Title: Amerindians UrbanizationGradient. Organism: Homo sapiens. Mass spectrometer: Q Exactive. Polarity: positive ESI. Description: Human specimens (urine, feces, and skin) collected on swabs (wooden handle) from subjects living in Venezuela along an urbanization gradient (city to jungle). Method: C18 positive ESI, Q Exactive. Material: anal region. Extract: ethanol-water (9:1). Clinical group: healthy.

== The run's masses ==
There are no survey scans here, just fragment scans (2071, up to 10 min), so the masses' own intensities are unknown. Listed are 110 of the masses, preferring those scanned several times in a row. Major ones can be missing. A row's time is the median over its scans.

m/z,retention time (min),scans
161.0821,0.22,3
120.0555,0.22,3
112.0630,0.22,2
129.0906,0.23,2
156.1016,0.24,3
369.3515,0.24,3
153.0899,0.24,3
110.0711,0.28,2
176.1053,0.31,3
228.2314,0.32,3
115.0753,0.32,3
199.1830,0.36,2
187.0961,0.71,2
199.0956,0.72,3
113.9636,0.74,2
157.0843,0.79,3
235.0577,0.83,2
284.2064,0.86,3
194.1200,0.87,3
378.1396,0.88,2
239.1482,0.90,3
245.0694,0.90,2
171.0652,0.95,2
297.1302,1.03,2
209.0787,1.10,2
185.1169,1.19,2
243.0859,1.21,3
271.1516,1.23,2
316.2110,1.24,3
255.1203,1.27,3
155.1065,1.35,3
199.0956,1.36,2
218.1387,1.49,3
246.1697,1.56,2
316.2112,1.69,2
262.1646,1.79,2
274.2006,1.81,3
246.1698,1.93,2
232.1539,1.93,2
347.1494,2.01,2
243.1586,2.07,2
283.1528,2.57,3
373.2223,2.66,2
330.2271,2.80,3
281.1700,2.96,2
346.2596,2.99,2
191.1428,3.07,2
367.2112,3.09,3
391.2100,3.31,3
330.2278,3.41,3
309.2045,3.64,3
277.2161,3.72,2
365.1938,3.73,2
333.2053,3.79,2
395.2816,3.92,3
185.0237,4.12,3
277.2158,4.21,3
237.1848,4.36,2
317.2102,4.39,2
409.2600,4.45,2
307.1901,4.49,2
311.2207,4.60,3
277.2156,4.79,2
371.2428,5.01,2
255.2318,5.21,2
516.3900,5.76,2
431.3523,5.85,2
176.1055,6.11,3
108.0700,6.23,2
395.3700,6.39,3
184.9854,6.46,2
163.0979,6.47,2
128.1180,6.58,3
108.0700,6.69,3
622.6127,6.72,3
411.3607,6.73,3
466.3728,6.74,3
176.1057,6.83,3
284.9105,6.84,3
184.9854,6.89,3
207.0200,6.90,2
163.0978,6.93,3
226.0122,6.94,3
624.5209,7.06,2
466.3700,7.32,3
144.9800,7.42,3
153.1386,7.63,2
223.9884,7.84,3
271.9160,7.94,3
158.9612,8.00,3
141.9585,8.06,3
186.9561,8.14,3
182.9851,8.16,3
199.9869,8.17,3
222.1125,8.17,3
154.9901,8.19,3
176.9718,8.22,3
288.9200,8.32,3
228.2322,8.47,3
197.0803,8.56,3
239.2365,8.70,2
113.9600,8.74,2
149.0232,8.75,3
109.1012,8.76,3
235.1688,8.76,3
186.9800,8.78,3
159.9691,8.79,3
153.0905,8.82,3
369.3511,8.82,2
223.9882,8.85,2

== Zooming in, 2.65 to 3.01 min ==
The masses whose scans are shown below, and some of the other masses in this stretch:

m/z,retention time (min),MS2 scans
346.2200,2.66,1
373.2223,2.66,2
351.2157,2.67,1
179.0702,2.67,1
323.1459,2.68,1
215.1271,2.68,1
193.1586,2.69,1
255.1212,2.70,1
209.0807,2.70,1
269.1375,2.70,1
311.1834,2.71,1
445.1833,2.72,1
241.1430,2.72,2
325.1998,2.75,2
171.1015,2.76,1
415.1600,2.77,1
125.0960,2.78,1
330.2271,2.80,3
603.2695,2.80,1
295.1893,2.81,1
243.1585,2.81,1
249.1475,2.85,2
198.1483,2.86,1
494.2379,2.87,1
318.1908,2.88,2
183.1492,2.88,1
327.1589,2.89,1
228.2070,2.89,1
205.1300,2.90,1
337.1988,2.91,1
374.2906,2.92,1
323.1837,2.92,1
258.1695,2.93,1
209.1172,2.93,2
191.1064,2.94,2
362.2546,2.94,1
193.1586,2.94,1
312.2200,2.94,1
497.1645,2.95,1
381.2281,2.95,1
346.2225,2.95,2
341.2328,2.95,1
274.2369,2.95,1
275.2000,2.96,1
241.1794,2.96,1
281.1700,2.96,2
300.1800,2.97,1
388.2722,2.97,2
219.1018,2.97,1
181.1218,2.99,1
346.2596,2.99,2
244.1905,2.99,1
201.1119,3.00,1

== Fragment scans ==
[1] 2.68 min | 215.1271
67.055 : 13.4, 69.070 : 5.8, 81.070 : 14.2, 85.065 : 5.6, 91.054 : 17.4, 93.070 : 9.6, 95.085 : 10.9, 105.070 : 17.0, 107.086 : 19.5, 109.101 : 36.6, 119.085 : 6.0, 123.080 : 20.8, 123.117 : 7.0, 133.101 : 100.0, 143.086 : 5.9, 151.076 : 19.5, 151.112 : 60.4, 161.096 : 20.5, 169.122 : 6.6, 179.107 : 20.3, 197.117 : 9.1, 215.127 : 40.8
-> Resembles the [M+H]+ spectrum of Dodecanedioic acid (O=C(O)CCCCCCCCCCC(=O)O, m/z 231.1591); the precursor differs by -CH4. So [M+H]+ of C11H18O4. The link is tentative.
Assigned peaks: 67.055 C5H7+; 69.070 C5H9+; 81.070 C6H9+; 85.065 C5H9O+; 91.054 C7H7+; 93.070 C7H9+; 95.085 C7H11+; 105.070 C8H9+; 107.086 C8H11+; 109.101 C8H13+; 119.085 C9H11+; 123.117 C9H15+ (loss of C2H4O4); 143.086 C11H11+; 151.112 C10H15O+ (loss of CH2O2 + H2O); 161.096 C11H13O+ (loss of 3 H2O); 169.122 C10H17O2+ (loss of CH2O2); 179.107 C11H15O2+ (loss of 2 H2O); 197.117 C11H17O3+ (loss of H2O); 215.127 C11H19O4+ (precursor)

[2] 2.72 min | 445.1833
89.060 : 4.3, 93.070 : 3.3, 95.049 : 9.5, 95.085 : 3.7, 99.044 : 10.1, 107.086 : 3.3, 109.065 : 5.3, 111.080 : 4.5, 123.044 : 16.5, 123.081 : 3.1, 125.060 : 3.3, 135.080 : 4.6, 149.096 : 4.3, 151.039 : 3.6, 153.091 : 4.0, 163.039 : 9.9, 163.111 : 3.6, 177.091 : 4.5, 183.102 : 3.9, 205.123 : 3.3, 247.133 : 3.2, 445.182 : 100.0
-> Likely formula C22H30O8 ([M+Na]+, ion C22H30NaO8+). Confidence 0.85. Class: Dibenzylbutane lignans. Another ion of the same compound would help confirm this.
Assigned peaks: 89.060 C4H9O2+; 93.070 C7H9+; 95.049 C6H7O+; 95.085 C7H11+; 99.044 C5H7O2+; 107.086 C8H11+; 109.065 C7H9O+; 111.080 C7H11O+; 123.044 C7H7O2+; 125.060 C7H9O2+; 135.080 C9H11O+; 149.096 C10H13O+; 151.039 C8H7O3+; 153.091 C9H13O2+; 163.039 C9H7O3+; 163.111 C11H15O+; 177.091 C11H13O2+; 183.102 C10H15O3+; 205.123 C13H17O2+; 247.133 C15H19O3+; 445.182 C22H30NaO8+ (precursor)

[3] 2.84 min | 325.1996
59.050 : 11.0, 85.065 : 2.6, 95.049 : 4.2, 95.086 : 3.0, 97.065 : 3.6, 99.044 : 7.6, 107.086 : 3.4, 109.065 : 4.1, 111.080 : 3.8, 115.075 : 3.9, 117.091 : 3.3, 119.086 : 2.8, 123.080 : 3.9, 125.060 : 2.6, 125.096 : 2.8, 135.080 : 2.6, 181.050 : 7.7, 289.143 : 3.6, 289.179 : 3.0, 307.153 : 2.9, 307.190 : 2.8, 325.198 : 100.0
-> Losses from the precursor: H2O to 307.190, 2 H2O to 289.179. Formula candidates: C18H29O5+, score 0.83. If C18H29O5+: fragments: 307.190 C18H27O4+, 289.179 C18H25O3+, 181.050 C9H9O4+, 135.080 C9H11O+, 125.060 C7H9O2+, 119.086 C9H11+, 117.091 C6H13O2+, 115.075 C6H11O2+, 111.080 C7H11O+, 109.065 C7H9O+, 107.086 C8H11+, 99.044 C5H7O2+, 97.065 C6H9O+, 95.086 C7H11+, 95.049 C6H7O+, 85.065 C5H9O+, 59.050 C3H7O+. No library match.

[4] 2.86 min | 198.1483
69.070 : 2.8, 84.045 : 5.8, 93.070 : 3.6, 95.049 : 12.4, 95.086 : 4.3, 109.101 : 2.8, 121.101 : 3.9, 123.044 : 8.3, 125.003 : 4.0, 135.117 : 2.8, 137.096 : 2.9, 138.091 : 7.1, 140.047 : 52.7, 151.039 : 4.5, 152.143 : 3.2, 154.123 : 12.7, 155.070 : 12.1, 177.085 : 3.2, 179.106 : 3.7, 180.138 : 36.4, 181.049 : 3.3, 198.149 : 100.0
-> Composition C11H20NO2+; not identified further. Confidence 0.93.
Assigned peaks: 69.070 C5H9+; 84.045 C4H6NO+; 93.070 C7H9+; 95.049 C6H7O+; 95.086 C7H11+; 109.101 C8H13+ (loss of C3H7NO2); 135.117 C10H15+ (loss of CH5NO2); 137.096 C9H13O+ (loss of C2H7NO); 138.091 C8H12NO+ (loss of C3H8O); 152.143 C10H18N+ (loss of CH2O2); 154.123 C9H16NO+ (loss of C2H4O); 180.138 C11H18NO+ (loss of H2O); 198.149 C11H20NO2+ (precursor)

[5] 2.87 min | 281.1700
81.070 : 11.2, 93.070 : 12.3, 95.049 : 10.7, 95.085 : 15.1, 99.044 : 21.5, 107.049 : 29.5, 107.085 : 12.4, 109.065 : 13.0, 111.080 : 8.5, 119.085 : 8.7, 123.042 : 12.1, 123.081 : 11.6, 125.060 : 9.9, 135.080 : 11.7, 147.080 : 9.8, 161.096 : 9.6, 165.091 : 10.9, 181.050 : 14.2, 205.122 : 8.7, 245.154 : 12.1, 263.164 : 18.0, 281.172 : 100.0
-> Low-mass fragments fit 119.085 C9H11+, 107.085 C8H11+, 95.085 C7H11+, 93.070 C7H9+, 81.070 C6H9+. Formula: undetermined. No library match.

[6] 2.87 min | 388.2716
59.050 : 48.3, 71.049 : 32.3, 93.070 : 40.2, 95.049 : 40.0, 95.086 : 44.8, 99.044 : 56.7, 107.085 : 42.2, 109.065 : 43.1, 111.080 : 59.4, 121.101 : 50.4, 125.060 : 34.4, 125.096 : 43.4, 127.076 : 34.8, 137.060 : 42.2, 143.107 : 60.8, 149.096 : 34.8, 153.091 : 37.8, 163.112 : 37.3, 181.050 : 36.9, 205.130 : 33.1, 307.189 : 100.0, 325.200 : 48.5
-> Low-mass fragments fit 149.096 C10H13O+, 143.107 C8H15O2+, 127.076 C7H11O2+, 125.060 C7H9O2+, 107.085 C8H11+, 95.086 C7H11+, 95.049 C6H7O+, 93.070 C7H9+, 71.049 C4H7O+, 59.050 C3H7O+. Formula: undetermined. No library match.

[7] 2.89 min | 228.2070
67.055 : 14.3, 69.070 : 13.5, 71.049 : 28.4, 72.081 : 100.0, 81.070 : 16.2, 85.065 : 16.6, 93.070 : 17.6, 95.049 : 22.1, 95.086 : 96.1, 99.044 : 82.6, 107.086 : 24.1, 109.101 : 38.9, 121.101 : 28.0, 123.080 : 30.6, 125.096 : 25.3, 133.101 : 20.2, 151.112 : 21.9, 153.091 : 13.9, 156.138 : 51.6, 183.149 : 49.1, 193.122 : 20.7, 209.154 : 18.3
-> Tentative composition C12H26N3O+. This scan alone may not settle the call. Confidence 0.90.
Assigned peaks: 67.055 C5H7+; 69.070 C5H9+; 71.049 C4H7O+; 72.081 C4H10N+; 81.070 C6H9+; 85.065 C5H9O+; 93.070 C7H9+; 95.049 C6H7O+; 95.086 C7H11+; 107.086 C8H11+; 109.101 C8H13+; 156.138 C9H18NO+ (loss of C3H8N2); 183.149 C10H19N2O+ (loss of C2H7N)

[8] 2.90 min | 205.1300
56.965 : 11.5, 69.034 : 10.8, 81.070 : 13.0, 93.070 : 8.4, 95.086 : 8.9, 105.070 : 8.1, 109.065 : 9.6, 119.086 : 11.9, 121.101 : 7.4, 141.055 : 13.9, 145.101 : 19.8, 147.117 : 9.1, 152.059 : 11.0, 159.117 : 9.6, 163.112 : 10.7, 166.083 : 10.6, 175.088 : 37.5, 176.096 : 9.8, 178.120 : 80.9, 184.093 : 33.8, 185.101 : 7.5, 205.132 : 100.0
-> Likely formula C10H18N2O ([M+Na]+, ion C10H18N2NaO+). Another ion of the same compound would help confirm this. Confidence 0.84.
Assigned peaks: 69.034 C4H5O+; 81.070 C6H9+; 93.070 C7H9+; 95.086 C7H11+; 105.070 C8H9+; 109.065 C7H9O+ (loss of C3H9N2Na); 119.086 C9H11+; 178.120 C9H17NNaO+ (loss of HCN); 205.132 C10H18N2NaO+ (precursor)

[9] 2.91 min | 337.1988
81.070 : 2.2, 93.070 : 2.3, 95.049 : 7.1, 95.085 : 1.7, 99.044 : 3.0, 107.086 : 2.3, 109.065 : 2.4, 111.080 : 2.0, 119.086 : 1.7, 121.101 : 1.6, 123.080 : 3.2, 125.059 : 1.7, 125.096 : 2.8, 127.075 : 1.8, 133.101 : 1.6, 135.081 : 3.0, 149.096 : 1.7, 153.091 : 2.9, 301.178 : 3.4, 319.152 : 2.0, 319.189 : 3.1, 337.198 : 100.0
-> Losses from the precursor: H2O to 319.189, 2 H2O to 301.178. Low-mass fragments fit 135.081 C9H11O+, 119.086 C9H11+, 107.086 C8H11+, 95.085 C7H11+, 93.070 C7H9+, 81.070 C6H9+. Formula candidates: C17H30NaO5+, score 0.23. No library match.

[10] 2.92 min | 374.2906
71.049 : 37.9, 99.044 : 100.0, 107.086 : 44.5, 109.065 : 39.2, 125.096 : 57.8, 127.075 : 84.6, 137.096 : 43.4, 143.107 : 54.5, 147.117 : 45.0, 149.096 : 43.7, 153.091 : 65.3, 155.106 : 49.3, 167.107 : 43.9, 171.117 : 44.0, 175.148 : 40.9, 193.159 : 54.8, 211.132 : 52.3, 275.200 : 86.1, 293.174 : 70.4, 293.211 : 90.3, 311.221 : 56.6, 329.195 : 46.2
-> Low-mass fragments fit 171.117 C13H15+, 147.117 C11H15+, 137.096 C9H13O+, 107.086 C8H11+, 71.049 C4H7O+. Formula candidates: C20H40NO5+, score 0.45. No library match.

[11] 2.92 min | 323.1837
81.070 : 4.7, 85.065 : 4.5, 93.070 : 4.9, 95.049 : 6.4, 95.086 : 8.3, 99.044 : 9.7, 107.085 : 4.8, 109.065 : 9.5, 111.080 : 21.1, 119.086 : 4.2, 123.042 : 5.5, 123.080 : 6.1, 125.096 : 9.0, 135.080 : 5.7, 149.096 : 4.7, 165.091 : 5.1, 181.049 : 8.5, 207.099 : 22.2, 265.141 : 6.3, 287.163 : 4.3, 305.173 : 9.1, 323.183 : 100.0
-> Losses from the precursor: H2O to 305.173, 2 H2O to 287.163. Low-mass fragments fit 119.086 C9H11+, 107.085 C8H11+, 95.086 C7H11+, 93.070 C7H9+, 85.065 C5H9O+, 81.070 C6H9+. Formula: undetermined. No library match.

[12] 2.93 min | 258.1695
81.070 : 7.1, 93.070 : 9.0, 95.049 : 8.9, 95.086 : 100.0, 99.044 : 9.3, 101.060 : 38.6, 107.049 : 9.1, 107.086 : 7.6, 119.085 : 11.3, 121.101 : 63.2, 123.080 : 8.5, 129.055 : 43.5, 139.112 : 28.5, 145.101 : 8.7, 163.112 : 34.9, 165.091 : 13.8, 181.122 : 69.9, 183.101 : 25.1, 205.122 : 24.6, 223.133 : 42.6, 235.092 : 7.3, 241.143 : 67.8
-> Composition C13H24NO4+; not identified further. Confidence 1.00.
Assigned peaks: 81.070 C6H9+; 93.070 C7H9+; 95.049 C6H7O+; 95.086 C7H11+; 99.044 C5H7O2+; 101.060 C5H9O2+; 107.049 C7H7O+; 107.086 C8H11+; 119.085 C9H11+; 129.055 C6H9O3+; 139.112 C9H15O+; 145.101 C11H13+; 163.112 C11H15O+; 165.091 C10H13O2+; 181.122 C11H17O2+ (loss of C2H7NO2); 183.101 C10H15O3+ (loss of C3H9NO); 205.122 C13H17O2+ (loss of 2 H2O + NH3); 223.133 C13H19O3+ (loss of H2O + NH3); 241.143 C13H21O4+ (loss of NH3)

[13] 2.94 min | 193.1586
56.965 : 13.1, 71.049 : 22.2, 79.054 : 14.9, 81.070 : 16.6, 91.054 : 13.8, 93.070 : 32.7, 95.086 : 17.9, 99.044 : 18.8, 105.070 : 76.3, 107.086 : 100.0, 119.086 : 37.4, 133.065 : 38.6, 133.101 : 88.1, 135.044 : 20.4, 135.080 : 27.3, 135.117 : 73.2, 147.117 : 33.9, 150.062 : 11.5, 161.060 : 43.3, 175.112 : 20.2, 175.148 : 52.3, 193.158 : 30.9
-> Composition C13H21O+; not identified further. Confidence 1.00.
Assigned peaks: 71.049 C4H7O+; 79.054 C6H7+; 81.070 C6H9+; 91.054 C7H7+; 93.070 C7H9+; 95.086 C7H11+ (loss of C6H10O); 105.070 C8H9+ (loss of C5H12O); 107.086 C8H11+ (loss of C5H10O); 119.086 C9H11+ (loss of C4H10O); 135.080 C9H11O+ (loss of C4H10); 135.117 C10H15+ (loss of C3H6O); 147.117 C11H15+ (loss of C2H6O); 175.148 C13H19+ (loss of H2O); 193.158 C13H21O+ (precursor)

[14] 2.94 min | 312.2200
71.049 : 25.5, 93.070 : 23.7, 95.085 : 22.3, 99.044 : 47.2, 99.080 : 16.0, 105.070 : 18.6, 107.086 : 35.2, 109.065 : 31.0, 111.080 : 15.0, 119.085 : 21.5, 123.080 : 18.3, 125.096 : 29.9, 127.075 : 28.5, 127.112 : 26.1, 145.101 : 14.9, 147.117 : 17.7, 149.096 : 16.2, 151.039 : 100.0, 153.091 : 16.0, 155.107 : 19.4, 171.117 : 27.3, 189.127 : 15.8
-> Low-mass fragments fit 147.117 C11H15+, 119.085 C9H11+, 107.086 C8H11+, 105.070 C8H9+, 95.085 C7H11+, 93.070 C7H9+, 71.049 C4H7O+. Formula: undetermined. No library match.

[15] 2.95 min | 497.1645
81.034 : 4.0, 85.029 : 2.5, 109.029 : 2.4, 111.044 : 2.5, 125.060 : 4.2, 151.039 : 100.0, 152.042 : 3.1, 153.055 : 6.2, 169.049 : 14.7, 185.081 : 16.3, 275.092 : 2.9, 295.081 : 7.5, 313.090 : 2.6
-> [M+H]+ of C23H28O12; a weak lead is COc1cc(C(=O)OCC2OC(Oc3cc(OC)c(OC)c(OC)c3)C(O)C(O)C2O)ccc1O or something close to it. Confidence 0.53. Class: Tannins.
Assigned peaks: 81.034 C5H5O+; 125.060 C7H9O2+; 151.039 C8H7O3+; 153.055 C8H9O3+; 169.049 C8H9O4+; 185.081 C9H13O4+; 295.081 C14H15O7+

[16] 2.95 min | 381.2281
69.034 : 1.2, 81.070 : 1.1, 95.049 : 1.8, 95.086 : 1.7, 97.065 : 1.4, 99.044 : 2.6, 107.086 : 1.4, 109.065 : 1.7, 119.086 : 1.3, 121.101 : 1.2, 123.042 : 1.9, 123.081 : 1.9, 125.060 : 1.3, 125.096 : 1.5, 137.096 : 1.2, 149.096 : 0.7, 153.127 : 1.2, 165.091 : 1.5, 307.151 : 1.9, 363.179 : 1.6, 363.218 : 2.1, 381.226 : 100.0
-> Tentative composition C21H33O6+. Confidence 0.57.
Assigned peaks: 69.034 C4H5O+; 81.070 C6H9+; 95.049 C6H7O+; 95.086 C7H11+; 97.065 C6H9O+; 99.044 C5H7O2+; 107.086 C8H11+; 109.065 C7H9O+; 119.086 C9H11+; 125.060 C7H9O2+; 137.096 C9H13O+; 149.096 C10H13O+; 153.127 C10H17O+; 165.091 C10H13O2+; 363.218 C21H31O5+ (loss of H2O); 381.226 C21H33O6+ (precursor)

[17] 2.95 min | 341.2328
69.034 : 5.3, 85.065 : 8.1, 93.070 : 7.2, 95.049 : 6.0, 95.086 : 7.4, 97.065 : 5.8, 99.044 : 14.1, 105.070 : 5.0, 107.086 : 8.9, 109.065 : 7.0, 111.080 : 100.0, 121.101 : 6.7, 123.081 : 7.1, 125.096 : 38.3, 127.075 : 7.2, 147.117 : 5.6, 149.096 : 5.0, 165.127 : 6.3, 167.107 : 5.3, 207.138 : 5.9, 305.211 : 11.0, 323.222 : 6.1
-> Tentative composition C19H33O5+. Confidence 0.89.
Assigned peaks: 69.034 C4H5O+; 85.065 C5H9O+; 93.070 C7H9+; 95.049 C6H7O+; 95.086 C7H11+; 97.065 C6H9O+; 99.044 C5H7O2+; 105.070 C8H9+; 107.086 C8H11+; 109.065 C7H9O+; 111.080 C7H11O+; 127.075 C7H11O2+; 147.117 C11H15+; 149.096 C10H13O+; 165.127 C11H17O+; 167.107 C10H15O2+; 207.138 C13H19O2+; 305.211 C19H29O3+ (loss of 2 H2O); 323.222 C19H31O4+ (loss of H2O)

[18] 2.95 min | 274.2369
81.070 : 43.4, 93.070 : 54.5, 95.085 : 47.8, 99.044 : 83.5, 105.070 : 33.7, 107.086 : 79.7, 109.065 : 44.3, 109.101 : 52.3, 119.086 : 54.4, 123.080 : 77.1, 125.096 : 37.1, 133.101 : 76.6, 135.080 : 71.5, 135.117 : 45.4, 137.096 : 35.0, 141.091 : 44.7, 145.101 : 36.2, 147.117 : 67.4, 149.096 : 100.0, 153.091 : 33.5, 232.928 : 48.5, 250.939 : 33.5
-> Tentative composition C15H32NO3+. Another ion of the same compound would help confirm this. Confidence 0.82.
Assigned peaks: 81.070 C6H9+; 93.070 C7H9+; 95.085 C7H11+; 99.044 C5H7O2+; 105.070 C8H9+; 107.086 C8H11+; 109.065 C7H9O+; 109.101 C8H13+; 119.086 C9H11+; 135.080 C9H11O+; 135.117 C10H15+; 137.096 C9H13O+; 141.091 C8H13O2+; 145.101 C11H13+; 147.117 C11H15+; 149.096 C10H13O+

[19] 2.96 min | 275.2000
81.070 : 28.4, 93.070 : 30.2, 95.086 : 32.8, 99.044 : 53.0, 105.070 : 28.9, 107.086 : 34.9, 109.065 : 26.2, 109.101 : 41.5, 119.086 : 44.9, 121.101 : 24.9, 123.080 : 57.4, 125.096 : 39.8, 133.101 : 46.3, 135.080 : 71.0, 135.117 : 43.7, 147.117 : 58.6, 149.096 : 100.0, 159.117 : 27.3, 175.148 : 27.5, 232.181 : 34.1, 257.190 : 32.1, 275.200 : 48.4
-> Composition C18H27O2+; not identified further. Confidence 1.00.
Assigned peaks: 81.070 C6H9+; 93.070 C7H9+; 95.086 C7H11+; 99.044 C5H7O2+; 105.070 C8H9+; 107.086 C8H11+; 109.065 C7H9O+; 109.101 C8H13+; 119.086 C9H11+; 135.080 C9H11O+; 135.117 C10H15+; 147.117 C11H15+; 149.096 C10H13O+; 159.117 C12H15+; 175.148 C13H19+; 232.181 C16H24O+•; 257.190 C18H25O+ (loss of H2O); 275.200 C18H27O2+ (precursor)

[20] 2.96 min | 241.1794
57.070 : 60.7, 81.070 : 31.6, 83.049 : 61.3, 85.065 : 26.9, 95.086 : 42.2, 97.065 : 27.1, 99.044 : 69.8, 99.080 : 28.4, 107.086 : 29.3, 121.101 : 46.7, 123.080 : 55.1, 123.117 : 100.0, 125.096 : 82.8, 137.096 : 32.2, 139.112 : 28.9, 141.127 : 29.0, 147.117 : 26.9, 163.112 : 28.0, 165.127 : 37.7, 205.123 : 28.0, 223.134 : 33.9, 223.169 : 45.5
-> Likely formula C14H24O3 ([M+H]+, ion C14H25O3+). Confidence 0.76.
Assigned peaks: 57.070 C4H9+; 81.070 C6H9+; 83.049 C5H7O+; 85.065 C5H9O+; 95.086 C7H11+; 97.065 C6H9O+; 99.044 C5H7O2+; 99.080 C6H11O+; 107.086 C8H11+; 123.117 C9H15+; 137.096 C9H13O+; 139.112 C9H15O+; 141.127 C9H17O+; 147.117 C11H15+; 163.112 C11H15O+; 165.127 C11H17O+ (loss of C3H8O2); 223.169 C14H23O2+ (loss of H2O)

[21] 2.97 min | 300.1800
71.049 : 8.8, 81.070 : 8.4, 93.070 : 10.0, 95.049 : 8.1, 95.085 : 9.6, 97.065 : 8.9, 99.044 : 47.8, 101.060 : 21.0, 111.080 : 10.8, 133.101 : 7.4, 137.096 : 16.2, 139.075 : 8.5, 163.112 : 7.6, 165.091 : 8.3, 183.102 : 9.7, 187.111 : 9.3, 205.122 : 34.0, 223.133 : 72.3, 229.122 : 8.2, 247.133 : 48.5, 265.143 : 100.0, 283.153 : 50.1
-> Likely formula C15H22O5 ([M+NH4]+, ion C15H26NO5+). Confidence 0.96.
Assigned peaks: 71.049 C4H7O+; 81.070 C6H9+; 93.070 C7H9+; 95.049 C6H7O+; 95.085 C7H11+; 97.065 C6H9O+; 99.044 C5H7O2+; 101.060 C5H9O2+; 111.080 C7H11O+; 137.096 C9H13O+; 139.075 C8H11O2+; 163.112 C11H15O+; 165.091 C10H13O2+; 183.102 C10H15O3+; 187.111 C13H15O+; 205.122 C13H17O2+; 223.133 C13H19O3+ (loss of C2H7NO2); 229.122 C15H17O2+; 247.133 C15H19O3+ (loss of 2 H2O + NH3); 265.143 C15H21O4+ (loss of H2O + NH3); 283.153 C15H23O5+ (loss of NH3)

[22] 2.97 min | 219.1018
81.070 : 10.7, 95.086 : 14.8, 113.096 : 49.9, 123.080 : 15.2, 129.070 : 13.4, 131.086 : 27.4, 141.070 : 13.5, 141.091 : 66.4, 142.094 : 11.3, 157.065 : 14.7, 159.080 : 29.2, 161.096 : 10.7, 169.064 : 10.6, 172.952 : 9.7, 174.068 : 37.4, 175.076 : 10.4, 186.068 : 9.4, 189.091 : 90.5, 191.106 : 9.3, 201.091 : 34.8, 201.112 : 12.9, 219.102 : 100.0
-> Composition C13H15O3+; not identified further. Confidence 0.99.
Assigned peaks: 81.070 C6H9+; 95.086 C7H11+; 129.070 C10H9+ (loss of C3H6O3); 131.086 C10H11+ (loss of C3H4O3); 141.070 C11H9+ (loss of C2H6O3); 157.065 C11H9O+ (loss of C2H6O2); 159.080 C11H11O+ (loss of C2H4O2); 161.096 C11H13O+ (loss of C2H2O2); 169.064 C12H9O+; 174.068 C11H10O2+•; 175.076 C11H11O2+ (loss of C2H4O); 186.068 C12H10O2+•; 189.091 C12H13O2+ (loss of CH2O); 191.106 C12H15O2+ (loss of CO); 201.091 C13H13O2+ (loss of H2O); 219.102 C13H15O3+ (precursor)

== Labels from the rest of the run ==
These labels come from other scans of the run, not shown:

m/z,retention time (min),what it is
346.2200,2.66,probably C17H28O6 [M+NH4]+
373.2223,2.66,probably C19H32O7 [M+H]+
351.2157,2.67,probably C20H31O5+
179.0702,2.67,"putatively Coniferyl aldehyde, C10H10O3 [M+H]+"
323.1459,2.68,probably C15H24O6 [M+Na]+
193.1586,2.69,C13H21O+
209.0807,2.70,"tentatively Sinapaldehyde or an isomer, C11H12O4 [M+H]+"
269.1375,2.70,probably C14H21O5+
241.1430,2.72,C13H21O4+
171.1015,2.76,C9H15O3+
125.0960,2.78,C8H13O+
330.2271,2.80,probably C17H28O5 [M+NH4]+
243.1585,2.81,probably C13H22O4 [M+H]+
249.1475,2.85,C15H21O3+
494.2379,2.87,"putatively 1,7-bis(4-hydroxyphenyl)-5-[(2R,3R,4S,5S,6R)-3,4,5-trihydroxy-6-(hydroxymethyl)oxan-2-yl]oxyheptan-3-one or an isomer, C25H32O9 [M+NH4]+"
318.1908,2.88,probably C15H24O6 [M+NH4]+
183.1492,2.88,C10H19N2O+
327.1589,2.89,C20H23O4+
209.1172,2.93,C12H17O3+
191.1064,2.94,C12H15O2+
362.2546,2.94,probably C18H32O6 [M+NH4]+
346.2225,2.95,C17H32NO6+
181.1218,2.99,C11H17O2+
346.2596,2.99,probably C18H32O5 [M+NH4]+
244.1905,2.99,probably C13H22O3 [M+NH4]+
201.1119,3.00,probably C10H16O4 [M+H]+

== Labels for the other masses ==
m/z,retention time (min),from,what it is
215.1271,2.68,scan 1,probably C11H18O4 [M+H]+
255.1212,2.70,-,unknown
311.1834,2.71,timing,probably [M+H-H2O]+ of the molecule that gives 346.2200 (C17H28O6)
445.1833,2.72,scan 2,probably C22H30O8 [M+Na]+
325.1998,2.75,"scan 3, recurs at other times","unknown (perhaps background, or a peak's tail)"
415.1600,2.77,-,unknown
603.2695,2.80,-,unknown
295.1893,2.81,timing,probably [M+H-H2O]+ of the molecule that gives 330.2271 (C17H28O5)
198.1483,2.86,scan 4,C11H20NO2+
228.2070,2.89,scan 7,tentatively C12H26N3O+
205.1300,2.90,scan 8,probably C10H18N2O [M+Na]+
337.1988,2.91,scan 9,unknown
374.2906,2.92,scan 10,unknown
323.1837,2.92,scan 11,unknown
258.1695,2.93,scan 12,C13H24NO4+
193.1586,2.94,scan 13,C13H21O+
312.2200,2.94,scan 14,unknown
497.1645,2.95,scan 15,"tentatively COc1cc(C(=O)OCC2OC(Oc3cc(OC)c(OC)c(OC)c3)C(O)C(O)C2O)ccc1O or an isomer, C23H28O12 [M+H]+"
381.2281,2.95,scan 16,tentatively C21H33O6+
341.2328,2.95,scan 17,tentatively C19H33O5+
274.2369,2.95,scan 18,tentatively C15H32NO3+
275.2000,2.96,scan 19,C18H27O2+
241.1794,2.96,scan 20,probably C14H24O3 [M+H]+
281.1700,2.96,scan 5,unknown
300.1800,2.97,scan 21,probably C15H22O5 [M+NH4]+
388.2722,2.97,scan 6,unknown
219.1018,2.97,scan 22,C13H15O3+

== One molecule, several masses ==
- At 2.66 min, 2 masses probably come from one molecule, C17H28O6: 346.2200 [M+NH4]+ and 311.1834 [M+H-H2O]+.
- At 2.80 min, 2 masses probably come from one molecule, C17H28O5: 330.2271 [M+NH4]+ and 295.1893 [M+H-H2O]+.